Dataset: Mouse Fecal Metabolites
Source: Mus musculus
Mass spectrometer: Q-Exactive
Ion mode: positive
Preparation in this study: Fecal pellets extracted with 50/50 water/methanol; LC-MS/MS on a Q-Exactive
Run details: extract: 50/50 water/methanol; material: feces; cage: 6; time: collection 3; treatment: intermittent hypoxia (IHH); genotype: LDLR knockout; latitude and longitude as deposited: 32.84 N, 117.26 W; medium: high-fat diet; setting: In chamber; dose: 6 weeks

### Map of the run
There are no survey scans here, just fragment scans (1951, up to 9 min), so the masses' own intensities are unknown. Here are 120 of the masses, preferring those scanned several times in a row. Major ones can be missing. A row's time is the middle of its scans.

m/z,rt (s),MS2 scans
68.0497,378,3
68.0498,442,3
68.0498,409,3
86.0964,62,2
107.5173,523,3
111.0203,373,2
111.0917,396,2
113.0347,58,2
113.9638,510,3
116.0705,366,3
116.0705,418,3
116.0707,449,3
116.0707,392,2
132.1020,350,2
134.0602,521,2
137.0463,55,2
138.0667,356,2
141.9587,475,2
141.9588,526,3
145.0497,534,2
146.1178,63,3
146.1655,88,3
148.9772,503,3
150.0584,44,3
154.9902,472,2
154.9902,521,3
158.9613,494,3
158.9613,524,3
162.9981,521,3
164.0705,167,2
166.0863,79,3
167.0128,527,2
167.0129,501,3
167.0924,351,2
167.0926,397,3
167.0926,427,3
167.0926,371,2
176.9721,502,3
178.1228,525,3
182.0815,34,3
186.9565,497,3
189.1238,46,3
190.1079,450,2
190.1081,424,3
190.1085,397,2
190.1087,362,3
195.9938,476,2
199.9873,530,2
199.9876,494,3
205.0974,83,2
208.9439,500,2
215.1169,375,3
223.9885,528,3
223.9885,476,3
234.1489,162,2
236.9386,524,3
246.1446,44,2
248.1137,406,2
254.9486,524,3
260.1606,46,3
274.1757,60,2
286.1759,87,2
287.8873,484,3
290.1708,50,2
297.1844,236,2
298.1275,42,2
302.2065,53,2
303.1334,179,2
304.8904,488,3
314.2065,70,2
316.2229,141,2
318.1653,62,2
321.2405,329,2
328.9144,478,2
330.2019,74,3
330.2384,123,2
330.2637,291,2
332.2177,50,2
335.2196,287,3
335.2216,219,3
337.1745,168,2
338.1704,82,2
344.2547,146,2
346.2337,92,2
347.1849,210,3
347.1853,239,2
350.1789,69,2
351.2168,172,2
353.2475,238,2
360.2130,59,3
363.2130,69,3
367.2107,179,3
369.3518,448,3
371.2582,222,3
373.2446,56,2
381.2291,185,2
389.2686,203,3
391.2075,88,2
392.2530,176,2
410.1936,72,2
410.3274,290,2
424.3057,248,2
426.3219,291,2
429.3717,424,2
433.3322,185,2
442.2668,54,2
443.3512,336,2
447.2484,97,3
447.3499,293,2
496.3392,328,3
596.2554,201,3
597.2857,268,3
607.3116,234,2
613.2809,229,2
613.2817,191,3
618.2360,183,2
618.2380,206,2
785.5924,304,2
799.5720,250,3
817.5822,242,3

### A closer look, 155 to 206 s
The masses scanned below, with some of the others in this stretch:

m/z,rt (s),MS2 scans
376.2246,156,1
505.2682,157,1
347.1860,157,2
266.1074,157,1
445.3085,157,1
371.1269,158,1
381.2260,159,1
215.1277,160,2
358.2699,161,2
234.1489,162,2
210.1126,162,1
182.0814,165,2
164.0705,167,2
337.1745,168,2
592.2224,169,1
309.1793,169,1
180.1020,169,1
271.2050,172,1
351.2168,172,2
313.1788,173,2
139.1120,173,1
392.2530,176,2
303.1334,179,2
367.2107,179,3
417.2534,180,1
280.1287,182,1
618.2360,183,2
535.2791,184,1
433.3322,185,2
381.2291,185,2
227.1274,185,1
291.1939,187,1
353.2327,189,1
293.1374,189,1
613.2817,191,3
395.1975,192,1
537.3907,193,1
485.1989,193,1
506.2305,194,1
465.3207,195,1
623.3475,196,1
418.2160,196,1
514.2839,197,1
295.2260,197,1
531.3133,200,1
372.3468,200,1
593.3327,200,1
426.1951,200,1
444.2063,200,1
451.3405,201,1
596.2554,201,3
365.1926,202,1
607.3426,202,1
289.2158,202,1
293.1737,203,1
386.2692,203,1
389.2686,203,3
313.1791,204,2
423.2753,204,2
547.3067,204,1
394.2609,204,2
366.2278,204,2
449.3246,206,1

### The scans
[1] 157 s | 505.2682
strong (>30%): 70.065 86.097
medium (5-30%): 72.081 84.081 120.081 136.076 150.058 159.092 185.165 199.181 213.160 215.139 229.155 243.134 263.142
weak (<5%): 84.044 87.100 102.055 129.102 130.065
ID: Ion C25H37N4O7+, likely [M+H]+ of C25H36N4O7; structure open. (p = 0.76).
Fragment ions: 70.065: C4H8N+; 72.081: C4H10N+; 84.044: C4H6NO+; 84.081: C5H10N+; 86.097: C5H12N+; 102.055: C4H8NO2+; 120.081: C8H10N+; 129.102: C6H13N2O+; 130.065: C9H8N+; 136.076: C8H10NO+; 159.092: C10H11N2+; 185.165: C10H21N2O+; 199.181: C11H23N2O+; 213.160: C11H21N2O2+; 215.139: C10H19N2O3+; 229.155: C11H21N2O3+; 243.134: C11H19N2O4+

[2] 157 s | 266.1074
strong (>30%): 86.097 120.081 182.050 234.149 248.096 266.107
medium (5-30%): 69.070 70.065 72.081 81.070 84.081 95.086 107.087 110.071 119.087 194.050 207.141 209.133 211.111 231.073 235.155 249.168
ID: [M+H]+ of C11H15N5OS, probably CSc1nc(NCC=C(C)CO)c2[nH]cnc2n1. (p = 0.71).
Fragment ions: 69.070: C5H9+; 70.065: C4H8N+; 72.081: C4H10N+; 81.070: C6H9+; 84.081: C5H10N+; 86.097: C5H12N+; 95.086: C7H11+; 110.071: C5H8N3+; 120.081: C8H10N+; 182.050: C6H8N5S+ (C5H8O lost); 194.050: C7H8N5S+ (C4H8O lost); 248.096: C11H14N5S+ (H2O lost); 266.107: C11H16N5OS+ precursor
Possible structures for C11H15N5OS [M+H]+ (probability): 71% CSc1nc(NCC=C(C)CO)c2[nH]cnc2n1; 29% none of these

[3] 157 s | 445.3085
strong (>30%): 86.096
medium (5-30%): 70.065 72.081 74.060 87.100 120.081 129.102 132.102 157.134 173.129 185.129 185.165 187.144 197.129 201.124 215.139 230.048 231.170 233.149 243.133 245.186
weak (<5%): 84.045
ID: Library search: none. Formula candidates: C23H45N2O4S+ 0.15. By mass alone: 120.081 C8H10N+, 86.096 C5H12N+, 74.060 C3H8NO+, 72.081 C4H10N+, 70.065 C4H8N+. Possible markers: 86.096 (leucine or isoleucine immonium), 70.065 (proline immonium).

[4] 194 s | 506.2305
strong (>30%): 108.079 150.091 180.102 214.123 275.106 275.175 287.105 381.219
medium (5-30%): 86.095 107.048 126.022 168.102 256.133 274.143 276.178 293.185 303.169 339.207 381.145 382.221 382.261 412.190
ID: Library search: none. Formula: undetermined.

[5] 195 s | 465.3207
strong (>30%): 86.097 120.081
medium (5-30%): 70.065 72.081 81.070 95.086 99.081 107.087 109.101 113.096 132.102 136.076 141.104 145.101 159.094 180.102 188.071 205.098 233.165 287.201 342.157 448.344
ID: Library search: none. Formula: undetermined. By mass alone: 145.101 C11H13+, 120.081 C8H10N+, 109.101 C8H13+, 95.086 C7H11+, 86.097 C5H12N+, 81.070 C6H9+, 72.081 C4H10N+, 70.065 C4H8N+. Possible markers: 120.081 (phenylalanine immonium), 86.097 (leucine or isoleucine immonium), 70.065 (proline immonium).

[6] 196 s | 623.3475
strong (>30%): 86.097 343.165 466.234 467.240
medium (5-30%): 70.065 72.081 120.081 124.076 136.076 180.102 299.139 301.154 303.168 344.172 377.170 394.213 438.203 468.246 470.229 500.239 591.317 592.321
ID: Tentative composition C34H47N4O7+. (p = 0.66).
Fragment ions: 70.065: C4H8N+; 72.081: C4H10N+; 86.097: C5H12N+; 120.081: C8H10N+; 124.076: C7H10NO+; 136.076: C8H10NO+; 180.102: C10H14NO2+; 299.139: C17H19N2O3+; 301.154: C17H21N2O3+; 343.165: C19H23N2O4+; 344.172: C16H26NO7+; 377.170: C19H25N2O6+; 394.213: C23H28N3O3+; 438.203: C24H28N3O5+; 466.234: C26H32N3O5+; 467.240: C28H35O6+; 470.229: C25H32N3O6+; 500.239: C26H34N3O7+; 591.317: C33H43N4O6+ (CH4O lost)

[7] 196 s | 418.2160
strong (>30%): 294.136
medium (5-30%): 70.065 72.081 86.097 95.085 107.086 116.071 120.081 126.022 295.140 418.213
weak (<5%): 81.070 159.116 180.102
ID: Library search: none. Formula: undetermined. By mass alone: 120.081 C8H10N+, 116.071 C5H10NO2+, 107.086 C8H11+, 95.085 C7H11+, 86.097 C5H12N+, 72.081 C4H10N+, 70.065 C4H8N+. Possible markers: 120.081 (phenylalanine immonium), 86.097 (leucine or isoleucine immonium), 70.065 (proline immonium).

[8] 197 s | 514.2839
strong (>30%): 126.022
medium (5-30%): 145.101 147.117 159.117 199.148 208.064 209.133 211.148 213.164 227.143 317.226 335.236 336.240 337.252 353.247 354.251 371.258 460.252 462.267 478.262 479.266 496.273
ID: Tentatively 7-oxo-taurodeoxycholate, CC(CCC(=O)NCCS(=O)(=O)O)C1CCC2C3C(=O)CC4CC(O)CCC4(C)C3CC(O)C12C (C26H43NO7S, [M+H]+). (p = 0.51). Class: Steroids and steroid derivatives.
Fragment ions: 126.022: C2H8NO3S+; 145.101: C11H13+; 147.117: C11H15+; 159.117: C12H15+; 199.148: C15H19+; 208.064: C7H14NO4S+; 209.133: C16H17+; 211.148: C16H19+; 213.164: C16H21+; 227.143: C16H19O+; 317.226: C24H29+; 335.236: C24H31O+; 337.252: C24H33O+; 353.247: C24H33O2+; 371.258: C24H35O3+; 460.252: C26H38NO4S+ (3 H2O lost); 478.262: C26H40NO5S+ (2 H2O lost); 496.273: C26H42NO6S+ (H2O lost)
Possible structures for C26H43NO7S [M+H]+ (probability): 51% 7-oxo-taurodeoxycholate, CC(CCC(=O)NCCS(=O)(=O)O)C1CCC2C3C(=O)CC4CC(O)CCC4(C)C3CC(O)C12C; 49% none of these

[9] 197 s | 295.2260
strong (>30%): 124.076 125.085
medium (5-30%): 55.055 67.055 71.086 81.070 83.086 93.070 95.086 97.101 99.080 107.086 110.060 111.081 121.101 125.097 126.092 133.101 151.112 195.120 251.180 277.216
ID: Composition C18H31O3+; not identified further. (p = 0.99).
Fragment ions: 55.055: C4H7+; 67.055: C5H7+; 71.086: C5H11+; 81.070: C6H9+; 83.086: C6H11+; 93.070: C7H9+; 95.086: C7H11+; 97.101: C7H13+; 99.080: C6H11O+; 107.086: C8H11+; 111.081: C7H11O+; 121.101: C9H13+; 133.101: C10H13+; 151.112: C10H15O+; 277.216: C18H29O2+ (H2O lost)

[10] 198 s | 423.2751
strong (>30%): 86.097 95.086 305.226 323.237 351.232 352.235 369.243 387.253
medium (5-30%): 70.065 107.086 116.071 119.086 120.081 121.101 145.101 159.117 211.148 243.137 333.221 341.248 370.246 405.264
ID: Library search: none. Formula candidates: C25H35N4O2+ 0.21. Neutral losses: H2O to 405.264, 2 H2O to 387.253, 3 H2O to 369.243. By mass alone: 159.117 C12H15+, 145.101 C11H13+, 121.101 C9H13+, 120.081 C8H10N+, 119.086 C9H11+, 116.071 C5H10NO2+, 107.086 C8H11+, 95.086 C7H11+, 86.097 C5H12N+, 70.065 C4H8N+. Possible markers: 120.081 (phenylalanine immonium), 86.097 (leucine or isoleucine immonium), 70.065 (proline immonium).

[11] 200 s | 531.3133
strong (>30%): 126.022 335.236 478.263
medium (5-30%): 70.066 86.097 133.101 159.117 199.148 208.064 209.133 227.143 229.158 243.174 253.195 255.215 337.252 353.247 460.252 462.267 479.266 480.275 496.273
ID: Comes out with scan 8, and the two masses fit one molecule, C26H43NO7S, as [M+H]+ there and [M+NH4]+ here. That would make the ion C26H47N2O7S+.
Fragment ions: 70.066: C4H8N+; 86.097: C5H12N+; 126.022: C2H8NO3S+; 133.101: C10H13+; 159.117: C12H15+; 199.148: C15H19+; 208.064: C7H14NO4S+; 227.143: C16H19O+; 229.158: C16H21O+; 243.174: C17H23O+; 253.195: C19H25+; 255.215: C16H31S+; 460.252: C26H38NO4S+; 478.263: C26H40NO5S+ (2 H2O + NH3 lost); 496.273: C26H42NO6S+ (H2O + NH3 lost)
Possible structures for C26H43NO7S [M+NH4]+ (probability): 14% CC(CCC(=O)NCCS(=O)(=O)O)C1CCC2C3C(=O)C(O)C4CC(O)CCC4(C)C3CCC12C (in silico); 86% none of these

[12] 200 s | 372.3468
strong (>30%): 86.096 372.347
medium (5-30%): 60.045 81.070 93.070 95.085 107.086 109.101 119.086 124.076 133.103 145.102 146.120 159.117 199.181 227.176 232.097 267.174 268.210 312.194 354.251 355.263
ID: Tentative composition C22H46NO3+. This scan alone may not settle the call. (p = 0.84).
Fragment ions: 60.045: C2H6NO+; 81.070: C6H9+; 86.096: C5H12N+; 93.070: C7H9+; 95.085: C7H11+; 107.086: C8H11+; 109.101: C8H13+; 119.086: C9H11+; 124.076: C7H10NO+; 145.102: C11H13+; 159.117: C12H15+; 372.347: C22H46NO3+ precursor

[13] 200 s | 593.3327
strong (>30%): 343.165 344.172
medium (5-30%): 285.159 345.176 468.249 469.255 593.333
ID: Ion C33H45N4O6+, likely [M+H]+ of C33H44N4O6; structure open. (p = 0.74). Class: Tetrapyrroles and derivatives.
Fragment ions: 285.159: C17H21N2O2+; 343.165: C19H23N2O4+; 344.172: C19H24N2O4+•; 468.249: C26H34N3O5+; 593.333: C33H45N4O6+ precursor
Possible structures for C33H44N4O6 [M+H]+ (probability): 16% CCC1=C(C)C(Cc2[nH]c(C=C3N=C(CC4NC(=O)C(C)C4CC)C(C)=C3CCC(=O)O)c(CCC(=O)O)c2C)NC1=O (in silico); 84% none of these

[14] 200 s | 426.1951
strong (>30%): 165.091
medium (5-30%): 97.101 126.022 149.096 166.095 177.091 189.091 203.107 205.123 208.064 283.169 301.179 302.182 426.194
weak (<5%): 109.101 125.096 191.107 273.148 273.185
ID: Ion C21H32NO6S+, likely [M+H]+ of C21H31NO6S; structure open. (p = 0.83).
Fragment ions: 97.101: C7H13+; 109.101: C8H13+; 125.096: C8H13O+; 126.022: C2H8NO3S+; 149.096: C10H13O+; 165.091: C10H13O2+; 177.091: C11H13O2+; 189.091: C12H13O2+; 191.107: C12H15O2+; 203.107: C13H15O2+; 205.123: C13H17O2+; 208.064: C7H14NO4S+; 273.148: C17H21O3+; 273.185: C18H25O2+; 283.169: C19H23O2+; 301.179: C19H25O3+; 426.194: C21H32NO6S+ precursor

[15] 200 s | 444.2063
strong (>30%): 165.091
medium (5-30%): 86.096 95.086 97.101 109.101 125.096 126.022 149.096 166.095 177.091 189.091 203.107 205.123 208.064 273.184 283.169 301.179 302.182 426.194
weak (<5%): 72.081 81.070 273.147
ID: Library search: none. Formula: undetermined. Neutral losses: H2O to 426.194. By mass alone: 109.101 C8H13+, 97.101 C7H13+, 95.086 C7H11+, 86.096 C5H12N+.

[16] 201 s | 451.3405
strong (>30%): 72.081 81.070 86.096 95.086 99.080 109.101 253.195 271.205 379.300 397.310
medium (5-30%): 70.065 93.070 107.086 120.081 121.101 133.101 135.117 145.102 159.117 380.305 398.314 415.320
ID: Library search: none. Formula: undetermined. Neutral losses: 2 H2O to 415.320, 3 H2O to 397.310. By mass alone: 159.117 C12H15+, 145.102 C11H13+, 135.117 C10H15+, 133.101 C10H13+, 121.101 C9H13+, 120.081 C8H10N+, 109.101 C8H13+, 107.086 C8H11+, 95.086 C7H11+, 93.070 C7H9+, 86.096 C5H12N+, 81.070 C6H9+, 72.081 C4H10N+, 70.065 C4H8N+. Possible markers: 120.081 (phenylalanine immonium), 86.096 (leucine or isoleucine immonium), 70.065 (proline immonium).

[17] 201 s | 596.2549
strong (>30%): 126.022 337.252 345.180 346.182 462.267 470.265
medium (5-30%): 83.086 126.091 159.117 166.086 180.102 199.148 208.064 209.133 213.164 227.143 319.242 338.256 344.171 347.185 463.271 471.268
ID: Tentative composition C26H46NO10S2+. (p = 0.52).
Fragment ions: 83.086: C6H11+; 126.022: C2H8NO3S+; 126.091: C7H12NO+; 159.117: C12H15+; 166.086: C9H12NO2+; 180.102: C10H14NO2+; 199.148: C15H19+; 208.064: C7H14NO4S+; 209.133: C16H17+; 213.164: C16H21+; 227.143: C16H19O+; 319.242: C24H31+; 337.252: C24H33O+; 462.267: C22H40NO9+
Possible structures for C26H45NO10S2 [M+H]+ (probability): 35% 3-Sulfocholyltaurine, CC(CCC(=O)NCCS(=O)(=O)O)C1CCC2C3C(O)CC4CC(OS(=O)(=O)O)CCC4(C)C3CC(O)C12C; 65% none of these

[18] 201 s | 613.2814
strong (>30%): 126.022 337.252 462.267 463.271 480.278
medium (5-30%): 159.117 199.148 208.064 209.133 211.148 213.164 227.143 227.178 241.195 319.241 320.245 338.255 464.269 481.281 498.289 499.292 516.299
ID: Tentatively 3-Sulfocholyltaurine, CC(CCC(=O)NCCS(=O)(=O)O)C1CCC2C3C(O)CC4CC(OS(=O)(=O)O)CCC4(C)C3CC(O)C12C or a related isomer (C26H45NO10S2, [M+NH4]+). (p = 0.52). Class: Steroids and steroid derivatives.
Fragment ions: 126.022: C2H8NO3S+; 159.117: C12H15+; 199.148: C15H19+; 208.064: C7H14NO4S+; 211.148: C16H19+; 213.164: C16H21+; 227.143: C16H19O+; 227.178: C17H23+; 241.195: C18H25+; 462.267: C22H40NO9+; 464.269: C22H42NO7S+; 498.289: C23H48NO6S2+; 516.299: C26H46NO7S+ (H3NO3S lost)
Possible structures for C26H45NO10S2 [M+NH4]+ (probability): 28% 3-Sulfocholyltaurine, CC(CCC(=O)NCCS(=O)(=O)O)C1CCC2C3C(O)CC4CC(OS(=O)(=O)O)CCC4(C)C3CC(O)C12C; 14% CC(CCC(=O)NCCS(=O)(=O)O)C1CCC2C3C(OS(=O)(=O)O)CC4CC(O)CCC4(C)C3CC(O)C12C; 3% CC(CCC(=O)NCCS(=O)(=O)O)C1CCC2C3C(O)CC4CC(O)CCC4(C)C3CC(OS(=O)(=O)O)C12C (in silico); 55% none of these

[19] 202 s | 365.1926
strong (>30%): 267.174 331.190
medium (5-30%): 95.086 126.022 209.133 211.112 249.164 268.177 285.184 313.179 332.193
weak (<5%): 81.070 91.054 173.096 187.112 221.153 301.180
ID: Tentative composition C18H30NaO6+. The call may need more than this one scan. (p = 0.56).
Fragment ions: 81.070: C6H9+; 91.054: C7H7+; 95.086: C7H11+; 173.096: C12H13O+; 187.112: C13H15O+; 209.133: C16H17+; 211.112: C15H15O+; 221.153: C14H21O2+; 285.184: C17H26NaO2+ (CH4O4 lost)

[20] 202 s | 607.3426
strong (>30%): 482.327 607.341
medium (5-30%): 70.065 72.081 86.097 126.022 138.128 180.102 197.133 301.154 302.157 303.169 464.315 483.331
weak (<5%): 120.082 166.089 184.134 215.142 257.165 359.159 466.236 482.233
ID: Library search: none. Formula candidates: C32H51N2O7S+ 0.13. By mass alone: 138.128 C9H16N+, 86.097 C5H12N+, 72.081 C4H10N+, 70.065 C4H8N+. Possible markers: 70.065 (proline immonium).

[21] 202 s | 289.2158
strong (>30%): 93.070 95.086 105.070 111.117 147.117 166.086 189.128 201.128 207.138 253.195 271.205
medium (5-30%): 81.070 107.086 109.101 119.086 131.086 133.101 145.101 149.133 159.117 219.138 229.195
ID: Tentative composition C19H29O2+. This scan alone may not settle the call. (p = 0.86).
Fragment ions: 81.070: C6H9+; 93.070: C7H9+; 95.086: C7H11+; 105.070: C8H9+; 107.086: C8H11+; 109.101: C8H13+; 111.117: C8H15+; 119.086: C9H11+; 131.086: C10H11+; 133.101: C10H13+; 145.101: C11H13+; 147.117: C11H15+; 149.133: C11H17+; 159.117: C12H15+; 189.128: C13H17O+; 201.128: C14H17O+ (C5H12O lost); 207.138: C13H19O2+ (C6H10 lost); 219.138: C14H19O2+ (C5H10 lost); 229.195: C17H25+ (C2H4O2 lost); 253.195: C19H25+ (2 H2O lost); 271.205: C19H27O+ (H2O lost)

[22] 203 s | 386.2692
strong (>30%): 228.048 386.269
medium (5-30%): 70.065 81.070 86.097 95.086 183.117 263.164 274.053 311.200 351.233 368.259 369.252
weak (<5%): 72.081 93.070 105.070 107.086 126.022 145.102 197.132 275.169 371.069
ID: Tentative composition C24H36NO3+. This scan alone may not settle the call. (p = 0.88).
Fragment ions: 70.065: C4H8N+; 72.081: C4H10N+; 81.070: C6H9+; 86.097: C5H12N+; 93.070: C7H9+; 95.086: C7H11+; 105.070: C8H9+; 107.086: C8H11+; 145.102: C11H13+; 183.117: C14H15+; 197.132: C15H17+; 263.164: C16H23O3+; 311.200: C21H27O2+ (C3H9NO lost); 351.233: C24H31O2+ (H2O + NH3 lost); 368.259: C24H34NO2+ (H2O lost); 386.269: C24H36NO3+ precursor

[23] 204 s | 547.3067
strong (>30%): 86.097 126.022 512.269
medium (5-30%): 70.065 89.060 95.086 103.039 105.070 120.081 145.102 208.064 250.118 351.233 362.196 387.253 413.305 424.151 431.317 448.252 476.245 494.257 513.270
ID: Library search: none. Formula: undetermined. Neutral losses: H2O + NH3 to 512.269. By mass alone: 145.102 C11H13+, 120.081 C8H10N+, 105.070 C8H9+, 103.039 C4H7O3+, 95.086 C7H11+, 89.060 C4H9O2+, 86.097 C5H12N+, 70.065 C4H8N+. Possible markers: 120.081 (phenylalanine immonium), 86.097 (leucine or isoleucine immonium), 70.065 (proline immonium).

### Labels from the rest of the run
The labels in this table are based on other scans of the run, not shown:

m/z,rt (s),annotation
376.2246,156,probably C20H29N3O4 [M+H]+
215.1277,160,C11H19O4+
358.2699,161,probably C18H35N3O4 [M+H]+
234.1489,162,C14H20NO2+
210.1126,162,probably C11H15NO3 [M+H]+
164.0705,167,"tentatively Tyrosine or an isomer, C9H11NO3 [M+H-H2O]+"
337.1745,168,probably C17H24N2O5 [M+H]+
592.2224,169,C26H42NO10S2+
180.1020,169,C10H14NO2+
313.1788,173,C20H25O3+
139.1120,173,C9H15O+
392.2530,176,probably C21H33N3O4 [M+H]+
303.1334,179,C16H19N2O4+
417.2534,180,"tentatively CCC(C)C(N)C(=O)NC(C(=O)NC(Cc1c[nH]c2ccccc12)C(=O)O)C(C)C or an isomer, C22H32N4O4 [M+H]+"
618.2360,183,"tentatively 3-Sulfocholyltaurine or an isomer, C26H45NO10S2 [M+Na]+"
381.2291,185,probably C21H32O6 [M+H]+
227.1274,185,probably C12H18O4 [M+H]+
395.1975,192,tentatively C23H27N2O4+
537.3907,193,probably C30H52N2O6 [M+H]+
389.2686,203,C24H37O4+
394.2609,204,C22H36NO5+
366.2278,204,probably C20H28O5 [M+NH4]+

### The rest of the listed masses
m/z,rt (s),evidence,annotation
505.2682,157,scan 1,probably C25H36N4O7 [M+H]+
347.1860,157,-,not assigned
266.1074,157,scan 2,"likely CSc1nc(NCC=C(C)CO)c2[nH]cnc2n1, C11H15N5OS [M+H]+"
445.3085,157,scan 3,not assigned
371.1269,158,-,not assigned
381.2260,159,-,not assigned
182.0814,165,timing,probably [M+H]+ of the molecule that gives 164.0705 (tentatively Tyrosine or an isomer)
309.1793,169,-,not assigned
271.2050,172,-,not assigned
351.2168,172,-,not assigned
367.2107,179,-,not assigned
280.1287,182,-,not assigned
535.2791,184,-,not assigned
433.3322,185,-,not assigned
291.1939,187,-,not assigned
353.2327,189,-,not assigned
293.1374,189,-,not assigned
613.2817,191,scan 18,"tentatively 3-Sulfocholyltaurine or an isomer, C26H45NO10S2 [M+NH4]+"
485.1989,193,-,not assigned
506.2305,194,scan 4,not assigned
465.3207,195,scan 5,not assigned
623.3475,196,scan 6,tentatively C34H47N4O7+
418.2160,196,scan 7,not assigned
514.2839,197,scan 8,"tentatively 7-oxo-taurodeoxycholate, C26H43NO7S [M+H]+"
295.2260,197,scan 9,C18H31O3+
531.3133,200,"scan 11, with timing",probably [M+NH4]+ of the molecule that gives 514.2839 (tentatively 7-oxo-taurodeoxycholate)
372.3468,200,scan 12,tentatively C22H46NO3+
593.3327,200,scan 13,probably C33H44N4O6 [M+H]+
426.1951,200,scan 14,probably C21H31NO6S [M+H]+
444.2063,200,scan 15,not assigned
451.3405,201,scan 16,not assigned
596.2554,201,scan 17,tentatively C26H46NO10S2+
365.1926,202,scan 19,tentatively C18H30NaO6+
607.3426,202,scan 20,not assigned
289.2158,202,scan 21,tentatively C19H29O2+
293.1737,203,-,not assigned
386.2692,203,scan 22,tentatively C24H36NO3+
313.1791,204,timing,probably [M+H-2H2O]+ of the molecule that gives 366.2278 (C20H28O5)
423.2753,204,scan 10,not assigned
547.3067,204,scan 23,not assigned
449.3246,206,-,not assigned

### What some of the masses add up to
- At 167 s, 2 masses probably come from one molecule, tentatively Tyrosine or an isomer (C9H11NO3): 164.0705 [M+H-H2O]+ and 182.0814 [M+H]+.
- At 197 s, 2 masses probably come from one molecule, tentatively 7-oxo-taurodeoxycholate (C26H43NO7S): 514.2839 [M+H]+ and 531.3133 [M+NH4]+.
- At 204 s, 2 masses probably come from one molecule, C20H28O5: 366.2278 [M+NH4]+ and 313.1791 [M+H-2H2O]+.